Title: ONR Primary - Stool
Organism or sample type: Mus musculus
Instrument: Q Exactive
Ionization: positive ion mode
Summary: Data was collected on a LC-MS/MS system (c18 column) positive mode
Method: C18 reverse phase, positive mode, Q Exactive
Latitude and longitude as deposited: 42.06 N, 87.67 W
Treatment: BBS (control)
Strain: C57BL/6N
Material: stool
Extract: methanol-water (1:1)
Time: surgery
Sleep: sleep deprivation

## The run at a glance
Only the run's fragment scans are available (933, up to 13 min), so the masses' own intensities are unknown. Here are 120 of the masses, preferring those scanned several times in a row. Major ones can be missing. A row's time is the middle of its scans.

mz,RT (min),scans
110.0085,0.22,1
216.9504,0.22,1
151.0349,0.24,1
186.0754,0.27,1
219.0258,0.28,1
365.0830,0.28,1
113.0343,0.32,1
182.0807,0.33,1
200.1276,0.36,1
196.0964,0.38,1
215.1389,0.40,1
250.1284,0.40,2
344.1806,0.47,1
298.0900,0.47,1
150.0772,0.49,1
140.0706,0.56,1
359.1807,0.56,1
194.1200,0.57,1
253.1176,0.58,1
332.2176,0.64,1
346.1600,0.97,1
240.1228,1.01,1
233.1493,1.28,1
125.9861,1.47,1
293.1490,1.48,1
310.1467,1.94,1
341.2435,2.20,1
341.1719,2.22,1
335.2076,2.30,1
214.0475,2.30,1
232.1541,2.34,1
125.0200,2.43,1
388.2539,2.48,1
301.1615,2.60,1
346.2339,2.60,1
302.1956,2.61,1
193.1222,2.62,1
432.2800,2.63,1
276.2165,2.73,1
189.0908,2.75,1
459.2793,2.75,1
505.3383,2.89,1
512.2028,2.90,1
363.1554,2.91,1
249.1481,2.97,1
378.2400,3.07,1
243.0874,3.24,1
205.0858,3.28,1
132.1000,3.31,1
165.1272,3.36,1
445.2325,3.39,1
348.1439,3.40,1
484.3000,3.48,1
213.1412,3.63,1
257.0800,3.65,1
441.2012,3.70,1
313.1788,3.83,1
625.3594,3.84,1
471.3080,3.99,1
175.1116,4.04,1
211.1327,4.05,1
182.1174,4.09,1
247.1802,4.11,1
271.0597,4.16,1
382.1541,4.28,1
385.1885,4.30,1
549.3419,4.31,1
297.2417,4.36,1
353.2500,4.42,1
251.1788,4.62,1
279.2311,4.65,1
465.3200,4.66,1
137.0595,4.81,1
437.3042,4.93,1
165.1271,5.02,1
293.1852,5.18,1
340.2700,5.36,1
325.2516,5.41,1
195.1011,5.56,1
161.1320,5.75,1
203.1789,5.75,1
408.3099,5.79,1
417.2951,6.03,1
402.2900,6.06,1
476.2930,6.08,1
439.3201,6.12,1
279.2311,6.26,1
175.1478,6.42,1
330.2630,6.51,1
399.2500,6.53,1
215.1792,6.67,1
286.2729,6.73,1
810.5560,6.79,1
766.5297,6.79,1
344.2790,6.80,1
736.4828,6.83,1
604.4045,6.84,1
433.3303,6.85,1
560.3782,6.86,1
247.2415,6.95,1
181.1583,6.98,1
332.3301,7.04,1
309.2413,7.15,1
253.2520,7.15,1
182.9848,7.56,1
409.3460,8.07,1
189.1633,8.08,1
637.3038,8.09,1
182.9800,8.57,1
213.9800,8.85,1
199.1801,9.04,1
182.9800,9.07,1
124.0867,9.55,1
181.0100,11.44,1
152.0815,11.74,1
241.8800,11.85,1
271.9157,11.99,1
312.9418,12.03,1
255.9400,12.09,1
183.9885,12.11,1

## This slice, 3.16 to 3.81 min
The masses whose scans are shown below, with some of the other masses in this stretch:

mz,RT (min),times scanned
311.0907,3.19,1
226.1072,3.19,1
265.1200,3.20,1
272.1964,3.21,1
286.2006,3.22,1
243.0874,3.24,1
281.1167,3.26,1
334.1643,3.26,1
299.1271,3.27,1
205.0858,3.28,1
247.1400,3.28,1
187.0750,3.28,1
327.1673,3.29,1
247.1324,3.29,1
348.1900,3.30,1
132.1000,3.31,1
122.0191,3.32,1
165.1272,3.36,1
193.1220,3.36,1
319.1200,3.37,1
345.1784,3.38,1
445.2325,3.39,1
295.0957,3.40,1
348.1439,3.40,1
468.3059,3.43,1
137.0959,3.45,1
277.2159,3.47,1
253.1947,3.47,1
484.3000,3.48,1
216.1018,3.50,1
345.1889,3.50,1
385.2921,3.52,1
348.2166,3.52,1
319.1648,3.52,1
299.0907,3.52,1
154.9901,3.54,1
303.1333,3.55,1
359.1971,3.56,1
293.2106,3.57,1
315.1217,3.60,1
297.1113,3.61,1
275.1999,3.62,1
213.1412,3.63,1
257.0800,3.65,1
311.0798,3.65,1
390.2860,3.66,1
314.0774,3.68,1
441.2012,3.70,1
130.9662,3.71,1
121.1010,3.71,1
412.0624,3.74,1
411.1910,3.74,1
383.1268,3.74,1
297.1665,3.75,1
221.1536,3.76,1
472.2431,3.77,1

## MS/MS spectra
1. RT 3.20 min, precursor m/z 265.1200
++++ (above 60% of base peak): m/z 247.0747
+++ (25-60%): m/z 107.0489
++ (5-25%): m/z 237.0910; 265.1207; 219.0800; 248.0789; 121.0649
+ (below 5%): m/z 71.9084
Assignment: Low-mass fragments fit 121.0649 C8H9O+, 107.0489 C7H7O+.

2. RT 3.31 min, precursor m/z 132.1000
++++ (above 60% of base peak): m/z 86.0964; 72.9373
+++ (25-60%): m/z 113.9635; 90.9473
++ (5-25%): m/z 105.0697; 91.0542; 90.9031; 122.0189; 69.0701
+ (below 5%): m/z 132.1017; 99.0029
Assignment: Ion C6H14NO2+, likely [M+H]+ of C6H13NO2; structure open. Some main peaks are unassigned, so the spectrum may be mixed.

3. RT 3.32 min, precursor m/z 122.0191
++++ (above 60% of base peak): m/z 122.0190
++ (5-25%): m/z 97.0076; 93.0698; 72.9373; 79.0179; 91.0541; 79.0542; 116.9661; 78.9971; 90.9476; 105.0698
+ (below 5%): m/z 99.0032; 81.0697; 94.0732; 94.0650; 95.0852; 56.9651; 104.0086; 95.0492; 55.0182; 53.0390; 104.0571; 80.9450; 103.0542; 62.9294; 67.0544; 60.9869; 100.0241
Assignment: Not annotated.

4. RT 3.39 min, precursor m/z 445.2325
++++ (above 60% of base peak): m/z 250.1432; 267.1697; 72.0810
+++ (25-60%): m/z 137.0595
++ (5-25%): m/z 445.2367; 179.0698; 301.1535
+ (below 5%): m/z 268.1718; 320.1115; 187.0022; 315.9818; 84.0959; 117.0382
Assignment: [M+H]+ of C24H32N2O6; best candidate, uncertain: JBIR-94, COc1cc(CCC(=O)NCCCCNC(=O)CCc2ccc(O)c(OC)c2)ccc1O. Likely class: Phenols.
Peaks:
- 72.0810 C4H10N+
- 137.0595 C8H9O2+
- 179.0698 C10H11O3+
- 250.1432 C14H20NO3+ loss of C10H13NO3
- 267.1697 C14H23N2O3+ loss of C10H10O3
- 301.1535 C17H21N2O3+ loss of C7H12O3
- 445.2367 C24H33N2O6+ precursor
Chance of each structure for C24H32N2O6 [M+H]+:
- JBIR-94, COc1cc(CCC(=O)NCCCCNC(=O)CCc2ccc(O)c(OC)c2)ccc1O, p=69%
- other, p=31%

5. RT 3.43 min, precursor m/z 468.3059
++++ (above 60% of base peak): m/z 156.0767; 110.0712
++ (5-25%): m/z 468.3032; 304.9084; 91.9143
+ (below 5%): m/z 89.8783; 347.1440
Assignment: Tentative composition C24H42N3O6+. Likely class: Carboxylic acids and derivatives.
Peaks:
- 110.0712 C5H8N3+
- 156.0767 C6H10N3O2+
- 468.3032 C24H42N3O6+ precursor
Chance of each structure for C24H41N3O6 [M+H]+:
- CCCCCCCCC1OOC(CCCCCCCC(=O)NC(Cc2cnc[nH]2)C(=O)O)O1 (in silico), p=11%
- other, p=89%

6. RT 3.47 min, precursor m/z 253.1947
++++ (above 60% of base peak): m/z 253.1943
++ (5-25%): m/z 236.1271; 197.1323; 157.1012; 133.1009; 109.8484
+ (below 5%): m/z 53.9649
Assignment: Ion formula C19H25+; adduct and structure open. This scan alone may not settle the call.
Peaks:
- 133.1009 C10H13+ loss of C9H12
- 157.1012 C12H13+ loss of C7H12
- 197.1323 C15H17+ loss of C4H8
- 253.1943 C19H25+ precursor
Chance of each structure for C19H26O [M+H-H2O]+:
- CC12CCCC1C1CCc3cc(CO)ccc3C1CC2, p=10%
- C=C1CCCC2(C)c3ccc(C(C)(C)O)cc3CCC12 (in silico), p=3%
- other, p=87%

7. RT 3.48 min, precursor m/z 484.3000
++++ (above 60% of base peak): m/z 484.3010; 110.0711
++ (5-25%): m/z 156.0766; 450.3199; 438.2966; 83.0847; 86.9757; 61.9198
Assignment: Ion C24H42N3O7+, likely [M+H]+ of C24H41N3O7; structure open. Likely class: Carboxylic acids and derivatives.
Peaks:
- 83.0847 C6H11+
- 110.0711 C5H8N3+
- 156.0766 C6H10N3O2+
- 438.2966 C23H40N3O5+ loss of CH2O2
- 484.3010 C24H42N3O7+ precursor
Chance of each structure for C24H41N3O7 [M+H]+:
- CC(CCCCCCCCCC(=O)NC(Cc1cnc[nH]1)C(=O)O)OC1OC(C)C(O)CC1O (in silico), p=11%
- other, p=89%

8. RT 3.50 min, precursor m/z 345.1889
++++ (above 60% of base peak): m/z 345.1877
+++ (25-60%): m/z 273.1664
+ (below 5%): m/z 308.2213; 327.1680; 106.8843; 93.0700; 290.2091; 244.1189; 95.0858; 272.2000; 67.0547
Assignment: Ion C15H30NaO7+, likely [M+Na]+ of C15H30O7; structure open. This scan alone may not settle the call.
Peaks:
- 67.0547 C5H7+
- 93.0700 C7H9+
- 95.0858 C7H11+
- 273.1664 C12H26NaO5+ loss of C3H4O2
- 345.1877 C15H30NaO7+ precursor
Chance of each structure for C15H30O7 [M+Na]+:
- CC(O)COC(C)COC(C)COC(C)COCCC(=O)O, p=16%
- CC(O)COC(C)COC(C)COC(C)COC(C)C(=O)O (in silico), p=9%
- CCCCOCCOCCOCCOCCOCCC(=O)O, p=5%
- other, p=70%

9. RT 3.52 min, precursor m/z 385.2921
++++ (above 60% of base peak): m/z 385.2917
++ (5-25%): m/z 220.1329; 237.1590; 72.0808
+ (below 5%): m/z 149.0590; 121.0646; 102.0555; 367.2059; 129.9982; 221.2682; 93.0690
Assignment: Low-mass fragments fit 121.0646 C8H9O+, 102.0555 C4H8NO2+, 93.0690 C7H9+, 72.0808 C4H10N+.

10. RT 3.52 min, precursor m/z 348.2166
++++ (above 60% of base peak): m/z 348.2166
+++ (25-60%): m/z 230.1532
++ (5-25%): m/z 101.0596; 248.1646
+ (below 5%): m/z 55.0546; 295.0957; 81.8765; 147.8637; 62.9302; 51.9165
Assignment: Tentative composition C20H30NO4+.
Peaks:
- 55.0546 C4H7+
- 101.0596 C5H9O2+
- 230.1532 C15H20NO+ loss of C5H10O3
- 248.1646 C15H22NO2+ loss of C5H8O2
- 348.2166 C20H30NO4+ precursor
Chance of each structure for C20H30NO4 [M]+:
- O=C(O)CCCCCCCC=Cc1cccc[n+]1CCCCC(=O)O (in silico), p=13%
- O=C(O)CCCCCCCC=Cc1ccc[n+](CCCCC(=O)O)c1 (in silico), p=4%
- other, p=83%

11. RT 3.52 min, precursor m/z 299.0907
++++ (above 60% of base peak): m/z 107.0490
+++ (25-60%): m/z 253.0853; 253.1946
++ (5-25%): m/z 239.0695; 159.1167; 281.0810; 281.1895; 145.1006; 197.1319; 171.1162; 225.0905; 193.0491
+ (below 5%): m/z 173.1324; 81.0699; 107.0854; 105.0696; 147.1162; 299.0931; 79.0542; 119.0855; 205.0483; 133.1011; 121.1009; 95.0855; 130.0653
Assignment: Tentative composition C17H15O5+.
Peaks:
- 81.0699 C6H9+
- 105.0696 C8H9+ loss of C9H6O5
- 107.0490 C7H7O+ loss of C10H8O4
- 193.0491 C10H9O4+ loss of C7H6O
- 225.0905 C15H13O2+ loss of C2H2O3
- 239.0695 C15H11O3+ loss of C2H4O2
- 253.0853 C16H13O3+ loss of CH2O2
- 281.0810 C17H13O4+ loss of H2O
- 299.0931 C17H15O5+ precursor
Chance of each structure for C17H14O5 [M+H]+:
- O=C1C=C(c2ccc(O)cc2O)C(Cc2ccc(O)cc2)O1, p=33%
- other, p=67%

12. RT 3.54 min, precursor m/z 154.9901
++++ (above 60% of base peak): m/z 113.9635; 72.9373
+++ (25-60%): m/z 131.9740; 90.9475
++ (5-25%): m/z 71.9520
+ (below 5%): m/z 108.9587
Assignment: Likely inorganic or metal-containing ion.

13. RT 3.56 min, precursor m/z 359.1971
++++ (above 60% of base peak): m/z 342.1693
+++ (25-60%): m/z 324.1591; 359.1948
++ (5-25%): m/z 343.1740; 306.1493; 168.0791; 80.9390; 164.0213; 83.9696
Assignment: Ion C20H27N2O4+, likely [M+H]+ of C20H26N2O4; structure open. This scan alone may not settle the call.
Peaks:
- 306.1493 C20H20NO2+ loss of 2 H2O + NH3
- 324.1591 C20H22NO3+ loss of H2O + NH3
- 342.1693 C20H24NO4+ loss of NH3
- 359.1948 C20H27N2O4+ precursor
Chance of each structure for C20H26N2O4 [M+H]+:
- O=C(O)CCCCCCCC1NC(C(=O)O)Cc2c1[nH]c1ccccc21 (in silico), p=14%
- other, p=86%

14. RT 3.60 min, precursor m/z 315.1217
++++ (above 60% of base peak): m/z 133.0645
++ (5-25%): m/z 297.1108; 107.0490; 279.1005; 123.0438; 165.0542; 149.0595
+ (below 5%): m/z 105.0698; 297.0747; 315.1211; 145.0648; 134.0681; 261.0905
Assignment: Ion C18H19O5+, likely [M+H]+ of C18H18O5; structure open. Likely class: Furanoid lignans.
Peaks:
- 105.0698 C8H9+
- 107.0490 C7H7O+
- 123.0438 C7H7O2+ loss of C11H12O3
- 133.0645 C9H9O+ loss of C9H10O4
- 149.0595 C9H9O2+ loss of C9H10O3
- 165.0542 C9H9O3+ loss of C9H10O2
- 279.1005 C18H15O3+ loss of 2 H2O
- 297.1108 C18H17O4+ loss of H2O
- 315.1211 C18H19O5+ precursor
Chance of each structure for C18H18O5 [M+H]+:
- 5-Hydroxyenterolactone, O=C1OCC(Cc2cccc(O)c2)C1Cc1cc(O)cc(O)c1, p=26%
- 4'-Hydroxyenterolactone, O=C1OCC(Cc2ccc(O)c(O)c2)C1Cc1cccc(O)c1, p=10%
- 4-Hydroxyenterolactone, O=C1OCC(Cc2cccc(O)c2)C1Cc1ccc(O)c(O)c1, p=8%
- 6'-Hydroxyenterolactone, O=C1OCC(Cc2cc(O)ccc2O)C1Cc1cccc(O)c1, p=4%
- 6-Hydroxyenterolactone, O=C1OCC(Cc2cccc(O)c2)C1Cc1cc(O)ccc1O, p=4%
- other, p=48%

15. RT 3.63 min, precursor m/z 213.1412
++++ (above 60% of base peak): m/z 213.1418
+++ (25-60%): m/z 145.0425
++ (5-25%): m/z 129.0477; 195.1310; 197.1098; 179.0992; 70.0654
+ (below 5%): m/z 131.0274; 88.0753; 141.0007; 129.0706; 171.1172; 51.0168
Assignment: Losses from the precursor: H2O to 195.1310. Low-mass fragments fit 70.0654 C4H8N+.

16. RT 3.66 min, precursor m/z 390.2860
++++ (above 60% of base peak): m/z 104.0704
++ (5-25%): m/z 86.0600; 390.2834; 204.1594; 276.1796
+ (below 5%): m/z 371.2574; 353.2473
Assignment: Low-mass fragments fit 104.0704 C4H10NO2+, 86.0600 C4H8NO+. Tentative formulas, best first: C20H40NO6+, score 0.36.

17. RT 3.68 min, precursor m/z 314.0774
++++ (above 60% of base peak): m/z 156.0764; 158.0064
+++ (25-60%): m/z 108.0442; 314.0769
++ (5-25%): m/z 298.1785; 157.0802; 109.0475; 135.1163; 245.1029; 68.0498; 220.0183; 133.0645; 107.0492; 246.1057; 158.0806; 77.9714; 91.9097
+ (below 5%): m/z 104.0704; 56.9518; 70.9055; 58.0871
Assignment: Low-mass fragments fit 156.0764 C6H10N3O2+, 135.1163 C10H15+, 108.0442 C6H6NO+, 107.0492 C7H7O+, 68.0498 C4H6N+.

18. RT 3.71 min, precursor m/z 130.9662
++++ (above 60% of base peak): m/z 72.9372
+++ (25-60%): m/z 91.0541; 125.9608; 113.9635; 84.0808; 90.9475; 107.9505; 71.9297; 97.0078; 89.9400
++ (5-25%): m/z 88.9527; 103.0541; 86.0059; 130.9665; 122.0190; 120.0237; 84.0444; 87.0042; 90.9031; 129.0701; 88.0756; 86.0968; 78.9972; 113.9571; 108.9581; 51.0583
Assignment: Likely inorganic or metal-containing ion.

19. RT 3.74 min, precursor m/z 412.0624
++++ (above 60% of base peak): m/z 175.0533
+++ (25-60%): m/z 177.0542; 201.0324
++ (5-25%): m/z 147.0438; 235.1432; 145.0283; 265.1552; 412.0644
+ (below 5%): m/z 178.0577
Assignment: Tentative formulas, best first: C18H20BrN3NaO2+, score 0.18.

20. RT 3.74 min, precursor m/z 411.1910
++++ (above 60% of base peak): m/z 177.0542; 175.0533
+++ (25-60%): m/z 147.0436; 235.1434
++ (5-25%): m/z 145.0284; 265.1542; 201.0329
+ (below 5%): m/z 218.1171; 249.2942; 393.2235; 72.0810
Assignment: [M+H]+ of C23H26N2O5; best candidate, uncertain: COc1cc(C=CC(=O)NCCCCNC(=O)C=Cc2ccc(O)cc2)ccc1O. Likely class: Cinnamic acids and derivatives.
Peaks:
- 145.0284 C9H5O2+
- 147.0436 C9H7O2+
- 177.0542 C10H9O3+
- 235.1434 C13H19N2O2+ loss of C10H8O3
- 265.1542 C14H21N2O3+ loss of C9H6O2
Chance of each structure for C23H26N2O5 [M+H]+:
- COc1cc(C=CC(=O)NCCCCNC(=O)C=Cc2ccc(O)cc2)ccc1O, p=66%
- Coumaroyl feruloylputrescine, COc1cc(C=CC(=O)N(CCCCN)C(=O)C=Cc2ccc(O)cc2)ccc1O, p=4%
- other, p=30%

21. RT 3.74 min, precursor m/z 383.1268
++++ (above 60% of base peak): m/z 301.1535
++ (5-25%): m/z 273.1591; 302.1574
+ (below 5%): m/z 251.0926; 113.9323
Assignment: Tentative formulas, best first: C17H23N2O6S+, score 0.24.

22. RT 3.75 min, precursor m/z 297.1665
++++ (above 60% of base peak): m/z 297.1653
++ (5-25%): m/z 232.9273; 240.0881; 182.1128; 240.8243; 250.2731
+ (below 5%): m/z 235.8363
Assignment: Tentative composition C14H26NaO5+. This scan alone may not settle the call.

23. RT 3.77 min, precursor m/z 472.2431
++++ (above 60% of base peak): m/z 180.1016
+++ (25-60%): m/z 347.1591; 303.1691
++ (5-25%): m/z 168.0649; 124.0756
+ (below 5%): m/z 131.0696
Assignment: Tentative composition C25H34N3O6+. Another ion of the same compound would help confirm this.
Peaks:
- 124.0756 C7H10NO+
- 168.0649 C8H10NO3+
- 180.1016 C10H14NO2+
- 303.1691 C17H23N2O3+ loss of C8H11NO3
- 347.1591 C18H23N2O5+ loss of C7H11NO

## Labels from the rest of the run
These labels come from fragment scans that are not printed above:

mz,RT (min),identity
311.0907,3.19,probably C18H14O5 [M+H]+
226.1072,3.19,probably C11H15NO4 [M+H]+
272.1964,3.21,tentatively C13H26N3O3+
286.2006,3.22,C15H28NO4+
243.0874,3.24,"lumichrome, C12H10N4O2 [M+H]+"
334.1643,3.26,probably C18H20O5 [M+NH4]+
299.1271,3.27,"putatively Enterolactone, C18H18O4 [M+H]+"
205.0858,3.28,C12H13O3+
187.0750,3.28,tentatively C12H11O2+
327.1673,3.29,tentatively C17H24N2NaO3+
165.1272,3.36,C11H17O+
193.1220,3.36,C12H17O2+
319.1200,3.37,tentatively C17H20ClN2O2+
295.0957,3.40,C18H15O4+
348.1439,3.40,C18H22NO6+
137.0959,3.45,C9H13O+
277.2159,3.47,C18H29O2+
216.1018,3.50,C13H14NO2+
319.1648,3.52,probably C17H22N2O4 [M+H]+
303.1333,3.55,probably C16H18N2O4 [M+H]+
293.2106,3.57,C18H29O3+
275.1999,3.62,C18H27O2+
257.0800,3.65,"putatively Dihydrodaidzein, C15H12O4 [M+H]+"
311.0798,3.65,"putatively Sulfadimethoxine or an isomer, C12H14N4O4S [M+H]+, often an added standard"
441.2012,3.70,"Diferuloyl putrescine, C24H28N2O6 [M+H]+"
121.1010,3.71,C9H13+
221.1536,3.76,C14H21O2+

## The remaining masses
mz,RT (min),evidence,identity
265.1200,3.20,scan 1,unassigned
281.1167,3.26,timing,probably [M+H-H2O]+ of the molecule that gives 299.1271 (putatively Enterolactone)
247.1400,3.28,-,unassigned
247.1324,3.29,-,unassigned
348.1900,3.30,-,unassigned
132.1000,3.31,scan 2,probably C6H13NO2 [M+H]+ (the spectrum may be mixed)
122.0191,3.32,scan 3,unassigned
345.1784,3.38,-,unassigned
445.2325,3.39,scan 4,"tentatively JBIR-94, C24H32N2O6 [M+H]+"
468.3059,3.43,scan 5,tentatively C24H42N3O6+
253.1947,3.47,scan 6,probably C19H25+
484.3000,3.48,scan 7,probably C24H41N3O7 [M+H]+
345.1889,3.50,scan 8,probably C15H30O7 [M+Na]+
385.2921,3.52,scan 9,unassigned
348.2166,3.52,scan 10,tentatively C20H30NO4+
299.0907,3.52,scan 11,tentatively C17H15O5+
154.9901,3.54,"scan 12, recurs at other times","probably an inorganic or metal-containing ion (perhaps background, or a peak's tail)"
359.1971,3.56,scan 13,probably C20H26N2O4 [M+H]+
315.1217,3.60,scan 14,probably C18H18O5 [M+H]+
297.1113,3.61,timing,probably [M+H-H2O]+ of the molecule that gives 315.1217 (C18H18O5)
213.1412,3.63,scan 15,unassigned
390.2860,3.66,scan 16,unassigned
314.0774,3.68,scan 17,unassigned
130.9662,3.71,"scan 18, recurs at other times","probably an inorganic or metal-containing ion (perhaps background, or a peak's tail)"
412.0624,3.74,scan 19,unassigned
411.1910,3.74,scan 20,"tentatively COc1cc(C=CC(=O)NCCCCNC(=O)C=Cc2ccc(O)cc2)ccc1O, C23H26N2O5 [M+H]+"
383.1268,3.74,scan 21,unassigned
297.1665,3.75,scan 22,tentatively C14H26NaO5+
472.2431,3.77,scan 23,tentatively C25H34N3O6+

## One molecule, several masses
- At 3.27 min, 2 masses probably come from one molecule, putatively Enterolactone (C18H18O4): 299.1271 [M+H]+ and 281.1167 [M+H-H2O]+.
- At 3.60 min, 2 masses probably come from one molecule, C18H18O5: 315.1217 [M+H]+ and 297.1113 [M+H-H2O]+.